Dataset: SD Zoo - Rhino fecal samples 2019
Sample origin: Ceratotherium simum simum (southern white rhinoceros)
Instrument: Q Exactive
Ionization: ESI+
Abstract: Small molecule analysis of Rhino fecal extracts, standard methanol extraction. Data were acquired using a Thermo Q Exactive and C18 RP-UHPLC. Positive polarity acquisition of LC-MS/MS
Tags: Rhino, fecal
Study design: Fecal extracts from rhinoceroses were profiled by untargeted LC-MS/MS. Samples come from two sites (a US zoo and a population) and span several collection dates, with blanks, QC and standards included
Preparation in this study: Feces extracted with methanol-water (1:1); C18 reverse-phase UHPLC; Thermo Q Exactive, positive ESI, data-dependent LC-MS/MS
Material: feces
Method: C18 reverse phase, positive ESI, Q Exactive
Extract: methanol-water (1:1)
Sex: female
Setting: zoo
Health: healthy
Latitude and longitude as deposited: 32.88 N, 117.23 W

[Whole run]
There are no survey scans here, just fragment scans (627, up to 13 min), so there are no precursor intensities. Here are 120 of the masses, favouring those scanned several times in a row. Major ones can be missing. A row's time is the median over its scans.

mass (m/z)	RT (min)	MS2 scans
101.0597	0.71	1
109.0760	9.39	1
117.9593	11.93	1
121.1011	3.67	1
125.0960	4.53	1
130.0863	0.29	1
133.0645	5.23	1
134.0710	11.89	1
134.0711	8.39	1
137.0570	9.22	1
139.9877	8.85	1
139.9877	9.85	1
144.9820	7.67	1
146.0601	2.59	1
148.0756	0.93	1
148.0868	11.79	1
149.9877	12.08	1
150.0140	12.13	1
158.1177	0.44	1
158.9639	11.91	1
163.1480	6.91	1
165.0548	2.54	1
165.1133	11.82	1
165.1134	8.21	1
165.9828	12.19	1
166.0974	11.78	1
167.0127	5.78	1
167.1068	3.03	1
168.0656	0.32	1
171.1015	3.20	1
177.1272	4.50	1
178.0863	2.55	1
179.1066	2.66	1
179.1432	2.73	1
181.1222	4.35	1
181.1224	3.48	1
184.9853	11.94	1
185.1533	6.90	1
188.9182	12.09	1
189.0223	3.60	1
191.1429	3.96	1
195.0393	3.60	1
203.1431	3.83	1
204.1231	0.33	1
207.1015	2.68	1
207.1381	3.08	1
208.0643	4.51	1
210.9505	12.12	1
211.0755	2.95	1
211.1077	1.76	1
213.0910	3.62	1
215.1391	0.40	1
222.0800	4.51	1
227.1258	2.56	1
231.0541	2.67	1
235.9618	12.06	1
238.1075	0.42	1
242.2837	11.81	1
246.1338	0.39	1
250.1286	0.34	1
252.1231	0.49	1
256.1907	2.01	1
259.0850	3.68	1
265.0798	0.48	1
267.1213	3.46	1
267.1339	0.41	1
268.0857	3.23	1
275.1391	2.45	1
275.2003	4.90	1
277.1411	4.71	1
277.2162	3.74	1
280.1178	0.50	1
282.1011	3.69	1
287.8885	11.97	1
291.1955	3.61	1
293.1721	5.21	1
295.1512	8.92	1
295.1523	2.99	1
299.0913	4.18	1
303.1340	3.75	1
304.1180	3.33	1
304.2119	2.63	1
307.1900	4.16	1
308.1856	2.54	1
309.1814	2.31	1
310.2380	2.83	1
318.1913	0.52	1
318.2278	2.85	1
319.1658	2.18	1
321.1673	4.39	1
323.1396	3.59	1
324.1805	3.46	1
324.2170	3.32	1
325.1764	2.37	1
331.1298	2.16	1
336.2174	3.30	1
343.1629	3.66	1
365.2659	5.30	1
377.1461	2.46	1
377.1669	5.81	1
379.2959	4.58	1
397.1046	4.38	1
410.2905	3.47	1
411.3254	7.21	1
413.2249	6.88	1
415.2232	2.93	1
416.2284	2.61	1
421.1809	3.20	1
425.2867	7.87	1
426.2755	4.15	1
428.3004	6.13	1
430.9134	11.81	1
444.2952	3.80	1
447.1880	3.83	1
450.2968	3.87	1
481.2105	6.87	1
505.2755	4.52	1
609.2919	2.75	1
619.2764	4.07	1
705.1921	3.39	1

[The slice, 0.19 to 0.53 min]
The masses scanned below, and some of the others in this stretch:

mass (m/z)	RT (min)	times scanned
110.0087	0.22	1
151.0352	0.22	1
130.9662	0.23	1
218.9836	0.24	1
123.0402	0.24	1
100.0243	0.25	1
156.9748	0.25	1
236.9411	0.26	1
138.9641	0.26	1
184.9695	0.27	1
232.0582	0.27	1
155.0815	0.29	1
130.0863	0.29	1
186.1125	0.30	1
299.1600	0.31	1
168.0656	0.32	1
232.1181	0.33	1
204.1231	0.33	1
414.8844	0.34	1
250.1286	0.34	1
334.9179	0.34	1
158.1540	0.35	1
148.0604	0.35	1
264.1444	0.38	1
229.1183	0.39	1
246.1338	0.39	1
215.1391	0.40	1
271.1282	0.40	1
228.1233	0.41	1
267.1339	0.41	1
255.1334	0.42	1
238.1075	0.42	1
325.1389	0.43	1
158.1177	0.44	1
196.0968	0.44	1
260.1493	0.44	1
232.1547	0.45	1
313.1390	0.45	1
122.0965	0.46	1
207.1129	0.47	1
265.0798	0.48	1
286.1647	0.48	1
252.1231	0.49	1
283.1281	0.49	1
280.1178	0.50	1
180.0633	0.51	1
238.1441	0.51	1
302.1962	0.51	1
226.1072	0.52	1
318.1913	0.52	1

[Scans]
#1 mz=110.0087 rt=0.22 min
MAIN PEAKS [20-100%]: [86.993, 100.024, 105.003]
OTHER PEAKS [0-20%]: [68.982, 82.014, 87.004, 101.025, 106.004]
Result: Reads as magnesium adduct ion (MgC3H4NO2+).

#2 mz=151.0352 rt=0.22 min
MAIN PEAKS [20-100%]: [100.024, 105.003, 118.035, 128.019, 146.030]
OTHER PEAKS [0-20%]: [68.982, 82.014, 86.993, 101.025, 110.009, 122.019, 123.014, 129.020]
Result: Reads as magnesium adduct ion (MgC5H7N2O2+).

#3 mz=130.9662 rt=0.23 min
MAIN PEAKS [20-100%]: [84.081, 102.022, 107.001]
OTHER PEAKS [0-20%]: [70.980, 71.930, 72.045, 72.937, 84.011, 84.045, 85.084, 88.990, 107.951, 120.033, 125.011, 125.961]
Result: Reads as iron adduct ion (FeC2H5NO2+). A better scan would help confirm this.

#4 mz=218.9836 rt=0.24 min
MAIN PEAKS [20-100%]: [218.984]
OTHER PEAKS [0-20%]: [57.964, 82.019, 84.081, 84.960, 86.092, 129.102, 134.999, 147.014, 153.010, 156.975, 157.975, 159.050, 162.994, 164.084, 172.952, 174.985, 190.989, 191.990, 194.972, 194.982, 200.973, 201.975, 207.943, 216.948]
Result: Ion formula probably C7H4N2NaO3S+.
Assigned peaks: 218.984 precursor; 190.989 C6H4N2NaO2S+ (loss of CO); 162.994 C5H4N2NaOS+ (loss of C2O2); 134.999 C4H4N2NaS+ (loss of C3O3)

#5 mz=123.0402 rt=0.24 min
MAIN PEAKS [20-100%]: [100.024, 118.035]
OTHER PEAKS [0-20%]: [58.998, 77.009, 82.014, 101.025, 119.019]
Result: Reads as magnesium adduct ion (MgC4H7N2O+).

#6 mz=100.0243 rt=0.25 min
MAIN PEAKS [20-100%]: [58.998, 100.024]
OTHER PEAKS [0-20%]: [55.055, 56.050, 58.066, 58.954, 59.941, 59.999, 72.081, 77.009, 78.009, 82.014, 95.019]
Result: Reads as magnesium adduct ion (MgC2H6NO2+).

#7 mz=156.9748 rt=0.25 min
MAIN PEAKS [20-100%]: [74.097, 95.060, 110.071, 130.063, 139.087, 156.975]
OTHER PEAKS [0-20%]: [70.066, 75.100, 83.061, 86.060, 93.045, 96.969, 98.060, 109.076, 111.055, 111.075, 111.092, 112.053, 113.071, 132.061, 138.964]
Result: No annotation.

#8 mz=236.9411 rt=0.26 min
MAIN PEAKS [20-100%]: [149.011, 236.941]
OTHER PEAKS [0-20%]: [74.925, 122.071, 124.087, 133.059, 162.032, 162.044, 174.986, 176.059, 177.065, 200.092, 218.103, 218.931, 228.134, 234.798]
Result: Likely inorganic or metal-containing ion. A better scan would help confirm this.

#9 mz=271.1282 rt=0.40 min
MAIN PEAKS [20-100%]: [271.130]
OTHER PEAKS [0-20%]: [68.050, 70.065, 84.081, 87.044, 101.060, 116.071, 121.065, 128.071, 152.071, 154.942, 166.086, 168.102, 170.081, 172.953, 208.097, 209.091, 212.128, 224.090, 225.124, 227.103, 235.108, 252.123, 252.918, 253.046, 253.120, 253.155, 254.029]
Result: Likely formula C12H18N2O5 ([M+H]+, ion C12H19N2O5+). Likely class: Carboxylic acids and derivatives. A better scan would help confirm this.
Assigned peaks: 271.130 precursor; 235.108 C12H15N2O3+ (loss of 2 H2O); 227.103 C10H15N2O4+ (loss of C2H4O); 225.124 C11H17N2O3+ (loss of CH2O2); 212.128 C11H18NO3+ (loss of CHNO2); 209.091 C10H13N2O3+ (loss of C2H6O2); 208.097 C11H14NO3+ (loss of CH5NO2); 170.081 C8H12NO3+ (loss of C4H7NO2); 168.102 C9H14NO2+ (loss of C3H5NO3); 166.086 C9H12NO2+ (loss of C3H7NO3); 152.071 C8H10NO2+ (loss of C4H9NO3); 128.071 C6H10NO2+ (loss of C6H9NO3); 121.065 C8H9O+ (loss of C4H10N2O4); 116.071 C5H10NO2+ (loss of C7H9NO3); 101.060 C5H9O2+ (loss of C7H10N2O3); 87.044 C4H7O2+ (loss of C8H12N2O3); 84.081 C5H10N+ (loss of C7H9NO5); 70.065 C4H8N+; 68.050 C4H6N+

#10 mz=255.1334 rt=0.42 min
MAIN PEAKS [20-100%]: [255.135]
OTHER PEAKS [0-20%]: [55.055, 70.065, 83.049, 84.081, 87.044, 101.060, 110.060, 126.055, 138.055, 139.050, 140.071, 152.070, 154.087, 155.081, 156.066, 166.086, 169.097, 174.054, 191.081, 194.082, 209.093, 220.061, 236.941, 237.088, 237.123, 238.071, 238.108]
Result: Composition C12H19N2O4+; not identified further. A better scan would help confirm this.
Assigned peaks: 255.135 precursor; 238.108 C12H16NO4+ (loss of NH3); 237.123 C12H17N2O3+ (loss of H2O); 209.093 C10H13N2O3+ (loss of C2H6O); 194.082 C10H12NO3+ (loss of C2H7NO); 191.081 C10H11N2O2+; 174.054 C10H8NO2+; 169.097 C8H13N2O2+ (loss of C4H6O2); 166.086 C9H12NO2+ (loss of C3H7NO2); 156.066 C7H10NO3+ (loss of C5H9NO); 155.081 C7H11N2O2+ (loss of C5H8O2); 154.087 C8H12NO2+ (loss of C4H7NO2); 152.070 C8H10NO2+ (loss of C4H9NO2); 140.071 C7H10NO2+ (loss of C5H9NO2); 139.050 C6H7N2O2+ (loss of C6H12O2); 138.055 C7H8NO2+ (loss of C5H11NO2); 126.055 C6H8NO2+ (loss of C6H11NO2); 110.060 C6H8NO+ (loss of C6H11NO3); 101.060 C5H9O2+ (loss of C7H10N2O2); 87.044 C4H7O2+ (loss of C8H12N2O2); 84.081 C5H10N+ (loss of C7H9NO4); 83.049 C5H7O+ (loss of C7H12N2O3); 70.065 C4H8N+ (loss of C8H11NO4); 55.055 C4H7+

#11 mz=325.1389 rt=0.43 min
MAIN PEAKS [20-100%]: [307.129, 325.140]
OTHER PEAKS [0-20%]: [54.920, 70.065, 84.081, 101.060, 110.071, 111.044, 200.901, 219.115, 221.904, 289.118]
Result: Ion formula probably C15H21N2O6+.
Assigned peaks: 325.140 precursor; 307.129 C15H19N2O5+ (loss of H2O); 289.118 C15H17N2O4+ (loss of 2 H2O); 111.044 C6H7O2+; 101.060 C5H9O2+; 84.081 C5H10N+; 70.065 C4H8N+

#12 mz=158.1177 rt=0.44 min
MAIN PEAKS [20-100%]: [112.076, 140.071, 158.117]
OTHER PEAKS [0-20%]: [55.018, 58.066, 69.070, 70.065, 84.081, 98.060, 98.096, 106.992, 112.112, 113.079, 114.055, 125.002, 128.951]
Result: Likely formula C8H15NO2 ([M+H]+, ion C8H16NO2+).
Assigned peaks: 158.117 precursor; 114.055 C5H8NO2+ (loss of C3H8); 112.112 C7H14N+ (loss of CH2O2); 112.076 C6H10NO+ (loss of C2H6O); 98.096 C6H12N+ (loss of C2H4O2); 84.081 C5H10N+ (loss of C3H6O2); 70.065 C4H8N+ (loss of C4H8O2); 69.070 C5H9+ (loss of C3H7NO2); 58.066 C3H8N+ (loss of C5H8O2)

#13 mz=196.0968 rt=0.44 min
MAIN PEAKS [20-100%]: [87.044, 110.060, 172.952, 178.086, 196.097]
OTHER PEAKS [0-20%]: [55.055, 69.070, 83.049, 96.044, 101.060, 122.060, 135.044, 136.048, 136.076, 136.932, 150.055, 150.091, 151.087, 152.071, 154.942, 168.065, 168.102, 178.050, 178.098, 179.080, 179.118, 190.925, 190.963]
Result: Composition C10H14NO3+; not identified further.
Assigned peaks: 196.097 precursor; 178.086 C10H12NO2+ (loss of H2O); 168.102 C9H14NO2+ (loss of CO); 168.065 C8H10NO3+ (loss of C2H4); 152.071 C8H10NO2+ (loss of C2H4O); 150.091 C9H12NO+ (loss of CH2O2); 150.055 C8H8NO2+ (loss of C2H6O); 136.076 C8H10NO+ (loss of C2H4O2); 135.044 C8H7O2+ (loss of C2H7NO); 122.060 C7H8NO+ (loss of C3H6O2); 110.060 C6H8NO+ (loss of C4H6O2); 101.060 C5H9O2+ (loss of C5H5NO); 96.044 C5H6NO+ (loss of C5H8O2); 87.044 C4H7O2+ (loss of C6H7NO); 83.049 C5H7O+ (loss of C5H7NO2); 69.070 C5H9+ (loss of C5H5NO3); 55.055 C4H7+ (loss of C6H7NO3)

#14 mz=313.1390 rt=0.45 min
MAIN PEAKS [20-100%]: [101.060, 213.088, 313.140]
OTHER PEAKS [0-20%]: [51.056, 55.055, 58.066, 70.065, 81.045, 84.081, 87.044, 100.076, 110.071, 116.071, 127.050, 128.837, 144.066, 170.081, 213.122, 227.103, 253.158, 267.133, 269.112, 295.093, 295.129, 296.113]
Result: Ion formula probably C14H21N2O6+. A better scan would help confirm this.
Candidates for C14H20N2O6 [M+H]+, with the chance of each: CC(C)(C)OC(=O)N1CCCC1C(=O)ON1C(=O)CCC1=O: 12%; none of these: 88%
Assigned peaks: 313.140 precursor; 296.113 C14H18NO6+ (loss of NH3); 295.129 C14H19N2O5+ (loss of H2O); 227.103 C10H15N2O4+ (loss of C4H6O2); 213.088 C9H13N2O4+ (loss of C5H8O2); 170.081 C8H12NO3+ (loss of C6H9NO3); 144.066 C6H10NO3+ (loss of C8H11NO3); 127.050 C5H7N2O2+ (loss of C9H14O4); 116.071 C5H10NO2+ (loss of C9H11NO4); 101.060 C5H9O2+; 100.076 C5H10NO+; 87.044 C4H7O2+; 84.081 C5H10N+; 81.045 C4H5N2+; 70.065 C4H8N+; 58.066 C3H8N+; 55.055 C4H7+

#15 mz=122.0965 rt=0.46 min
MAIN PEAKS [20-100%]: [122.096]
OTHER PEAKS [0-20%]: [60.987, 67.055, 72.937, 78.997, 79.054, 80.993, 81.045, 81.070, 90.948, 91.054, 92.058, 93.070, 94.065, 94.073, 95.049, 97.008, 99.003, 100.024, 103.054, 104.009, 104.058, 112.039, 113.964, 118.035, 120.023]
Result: Ion formula probably C8H12N+. A better scan would help confirm this.

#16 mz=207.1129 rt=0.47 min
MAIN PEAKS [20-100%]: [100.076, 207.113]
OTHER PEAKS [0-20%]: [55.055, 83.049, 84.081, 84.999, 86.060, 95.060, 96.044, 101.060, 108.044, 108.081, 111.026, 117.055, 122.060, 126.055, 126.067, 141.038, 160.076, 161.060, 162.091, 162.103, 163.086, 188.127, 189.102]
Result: Composition C11H15N2O2+; not identified further.
Assigned peaks: 207.113 precursor; 189.102 C11H13N2O+ (loss of H2O); 163.086 C9H11N2O+ (loss of C2H4O); 162.091 C10H12NO+ (loss of CH3NO); 161.060 C10H9O2+ (loss of CH6N2); 160.076 C10H10NO+ (loss of CH5NO); 126.055 C6H8NO2+ (loss of C5H7N); 122.060 C7H8NO+ (loss of C4H7NO); 108.081 C7H10N+ (loss of C4H5NO2); 108.044 C6H6NO+ (loss of C5H9NO); 101.060 C5H9O2+ (loss of C6H6N2); 100.076 C5H10NO+ (loss of C6H5NO); 96.044 C5H6NO+ (loss of C6H9NO); 95.060 C5H7N2+ (loss of C6H8O2); 86.060 C4H8NO+ (loss of C7H7NO); 84.081 C5H10N+ (loss of C6H5NO2); 83.049 C5H7O+ (loss of C6H8N2O); 55.055 C4H7+ (loss of C7H8N2O2)

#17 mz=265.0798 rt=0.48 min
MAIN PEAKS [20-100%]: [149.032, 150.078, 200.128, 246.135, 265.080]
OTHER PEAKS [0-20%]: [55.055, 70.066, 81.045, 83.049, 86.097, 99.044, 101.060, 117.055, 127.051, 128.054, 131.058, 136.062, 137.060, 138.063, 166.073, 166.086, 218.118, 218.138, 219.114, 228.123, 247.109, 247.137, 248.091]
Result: Composition C10H14N2NaO5+; not identified further.

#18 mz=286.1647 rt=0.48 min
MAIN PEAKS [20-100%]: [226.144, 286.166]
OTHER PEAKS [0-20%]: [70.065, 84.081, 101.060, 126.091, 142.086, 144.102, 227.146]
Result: Precursor loses C2H4O2 to 226.144. Ranked ion formulas (unconfirmed): C14H24NO5+, score 0.74. Assuming C14H24NO5+: fragments: 226.144 C12H20NO3+, 142.086 C7H12NO2+, 126.091 C7H12NO+, 101.060 C5H9O2+, 70.065 C4H8N+.

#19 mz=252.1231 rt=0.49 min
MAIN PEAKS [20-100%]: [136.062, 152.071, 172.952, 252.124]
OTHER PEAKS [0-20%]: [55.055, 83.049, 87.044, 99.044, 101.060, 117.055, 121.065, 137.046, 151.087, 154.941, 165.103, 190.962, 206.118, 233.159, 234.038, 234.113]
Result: Ion formula probably C13H18NO4+. A better scan would help confirm this. Some main peaks are unassigned, so the spectrum may be mixed.

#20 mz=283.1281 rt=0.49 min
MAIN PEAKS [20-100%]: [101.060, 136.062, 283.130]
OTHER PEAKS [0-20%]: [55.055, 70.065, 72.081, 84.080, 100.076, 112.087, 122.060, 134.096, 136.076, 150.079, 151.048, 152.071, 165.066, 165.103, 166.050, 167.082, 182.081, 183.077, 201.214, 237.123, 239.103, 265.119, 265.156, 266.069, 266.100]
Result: Ion formula probably C13H19N2O5+. A better scan would help confirm this.
Assigned peaks: 283.130 precursor; 265.119 C13H17N2O4+ (loss of H2O); 239.103 C11H15N2O4+ (loss of C2H4O); 237.123 C12H17N2O3+ (loss of CH2O2); 183.077 C8H11N2O3+ (loss of C5H8O2); 182.081 C9H12NO3+ (loss of C4H7NO2); 167.082 C8H11N2O2+ (loss of C5H8O3); 166.050 C8H8NO3+ (loss of C5H11NO2); 165.103 C9H13N2O+ (loss of C4H6O4); 165.066 C8H9N2O2+ (loss of C5H10O3); 152.071 C8H10NO2+ (loss of C5H9NO3); 150.079 C8H10N2O+•; 136.076 C8H10NO+ (loss of C5H9NO4); 134.096 C9H12N+ (loss of C4H7NO5); 122.060 C7H8NO+ (loss of C6H11NO4); 101.060 C5H9O2+ (loss of C8H10N2O3); 100.076 C5H10NO+ (loss of C8H9NO4); 84.080 C5H10N+ (loss of C8H9NO5); 72.081 C4H10N+; 70.065 C4H8N+; 55.055 C4H7+

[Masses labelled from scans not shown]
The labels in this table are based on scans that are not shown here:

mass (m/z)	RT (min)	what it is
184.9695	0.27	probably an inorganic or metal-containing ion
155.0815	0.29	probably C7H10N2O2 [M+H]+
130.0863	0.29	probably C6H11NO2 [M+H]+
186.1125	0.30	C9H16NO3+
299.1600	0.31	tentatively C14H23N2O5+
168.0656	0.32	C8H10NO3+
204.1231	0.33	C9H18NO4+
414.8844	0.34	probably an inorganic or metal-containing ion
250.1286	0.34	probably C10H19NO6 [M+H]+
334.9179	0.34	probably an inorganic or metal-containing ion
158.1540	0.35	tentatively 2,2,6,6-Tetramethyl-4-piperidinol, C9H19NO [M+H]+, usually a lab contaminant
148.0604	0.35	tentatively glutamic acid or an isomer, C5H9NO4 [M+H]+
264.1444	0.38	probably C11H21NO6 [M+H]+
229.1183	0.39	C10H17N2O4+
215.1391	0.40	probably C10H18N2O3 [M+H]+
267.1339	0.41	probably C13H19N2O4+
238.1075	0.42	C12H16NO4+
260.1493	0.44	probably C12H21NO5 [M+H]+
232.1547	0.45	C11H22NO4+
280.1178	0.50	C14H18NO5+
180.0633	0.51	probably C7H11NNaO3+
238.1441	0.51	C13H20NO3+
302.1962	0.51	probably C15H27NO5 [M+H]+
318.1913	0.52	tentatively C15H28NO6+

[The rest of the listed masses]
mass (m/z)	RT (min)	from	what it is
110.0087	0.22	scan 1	probably a magnesium adduct ion
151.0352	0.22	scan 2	probably a magnesium adduct ion
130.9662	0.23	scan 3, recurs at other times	probably an iron adduct ion (perhaps background, or a peak's tail)
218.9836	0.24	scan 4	tentatively C7H4N2NaO3S+
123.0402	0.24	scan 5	probably a magnesium adduct ion
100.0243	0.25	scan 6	probably a magnesium adduct ion
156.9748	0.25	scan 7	no label
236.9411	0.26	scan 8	probably an inorganic or metal-containing ion
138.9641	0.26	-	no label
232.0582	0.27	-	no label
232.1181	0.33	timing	probably [M+H-H2O]+ of the molecule that gives 250.1286 (C10H19NO6)
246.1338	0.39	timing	probably [M+H-H2O]+ of the molecule that gives 264.1444 (C11H21NO6)
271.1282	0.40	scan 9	probably C12H18N2O5 [M+H]+
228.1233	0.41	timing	probably [M+H-2H2O]+ of the molecule that gives 264.1444 (C11H21NO6)
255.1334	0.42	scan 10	probably C12H19N2O4+
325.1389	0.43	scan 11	tentatively C15H21N2O6+
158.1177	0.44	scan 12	probably C8H15NO2 [M+H]+
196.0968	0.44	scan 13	C10H14NO3+
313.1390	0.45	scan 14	tentatively C14H21N2O6+
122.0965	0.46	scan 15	tentatively C8H12N+
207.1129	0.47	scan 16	C11H15N2O2+
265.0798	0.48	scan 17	probably C10H14N2NaO5+
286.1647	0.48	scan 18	no label
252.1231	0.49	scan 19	tentatively C13H18NO4+ (the spectrum may be mixed)
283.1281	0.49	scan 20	tentatively C13H19N2O5+
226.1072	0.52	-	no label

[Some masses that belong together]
- At 0.34 min, 2 masses probably come from one molecule, C10H19NO6: 250.1286 [M+H]+ and 232.1181 [M+H-H2O]+.
- At 0.38 min, 3 masses probably come from one molecule, C11H21NO6: 264.1444 [M+H]+, 246.1338 [M+H-H2O]+ and 228.1233 [M+H-2H2O]+.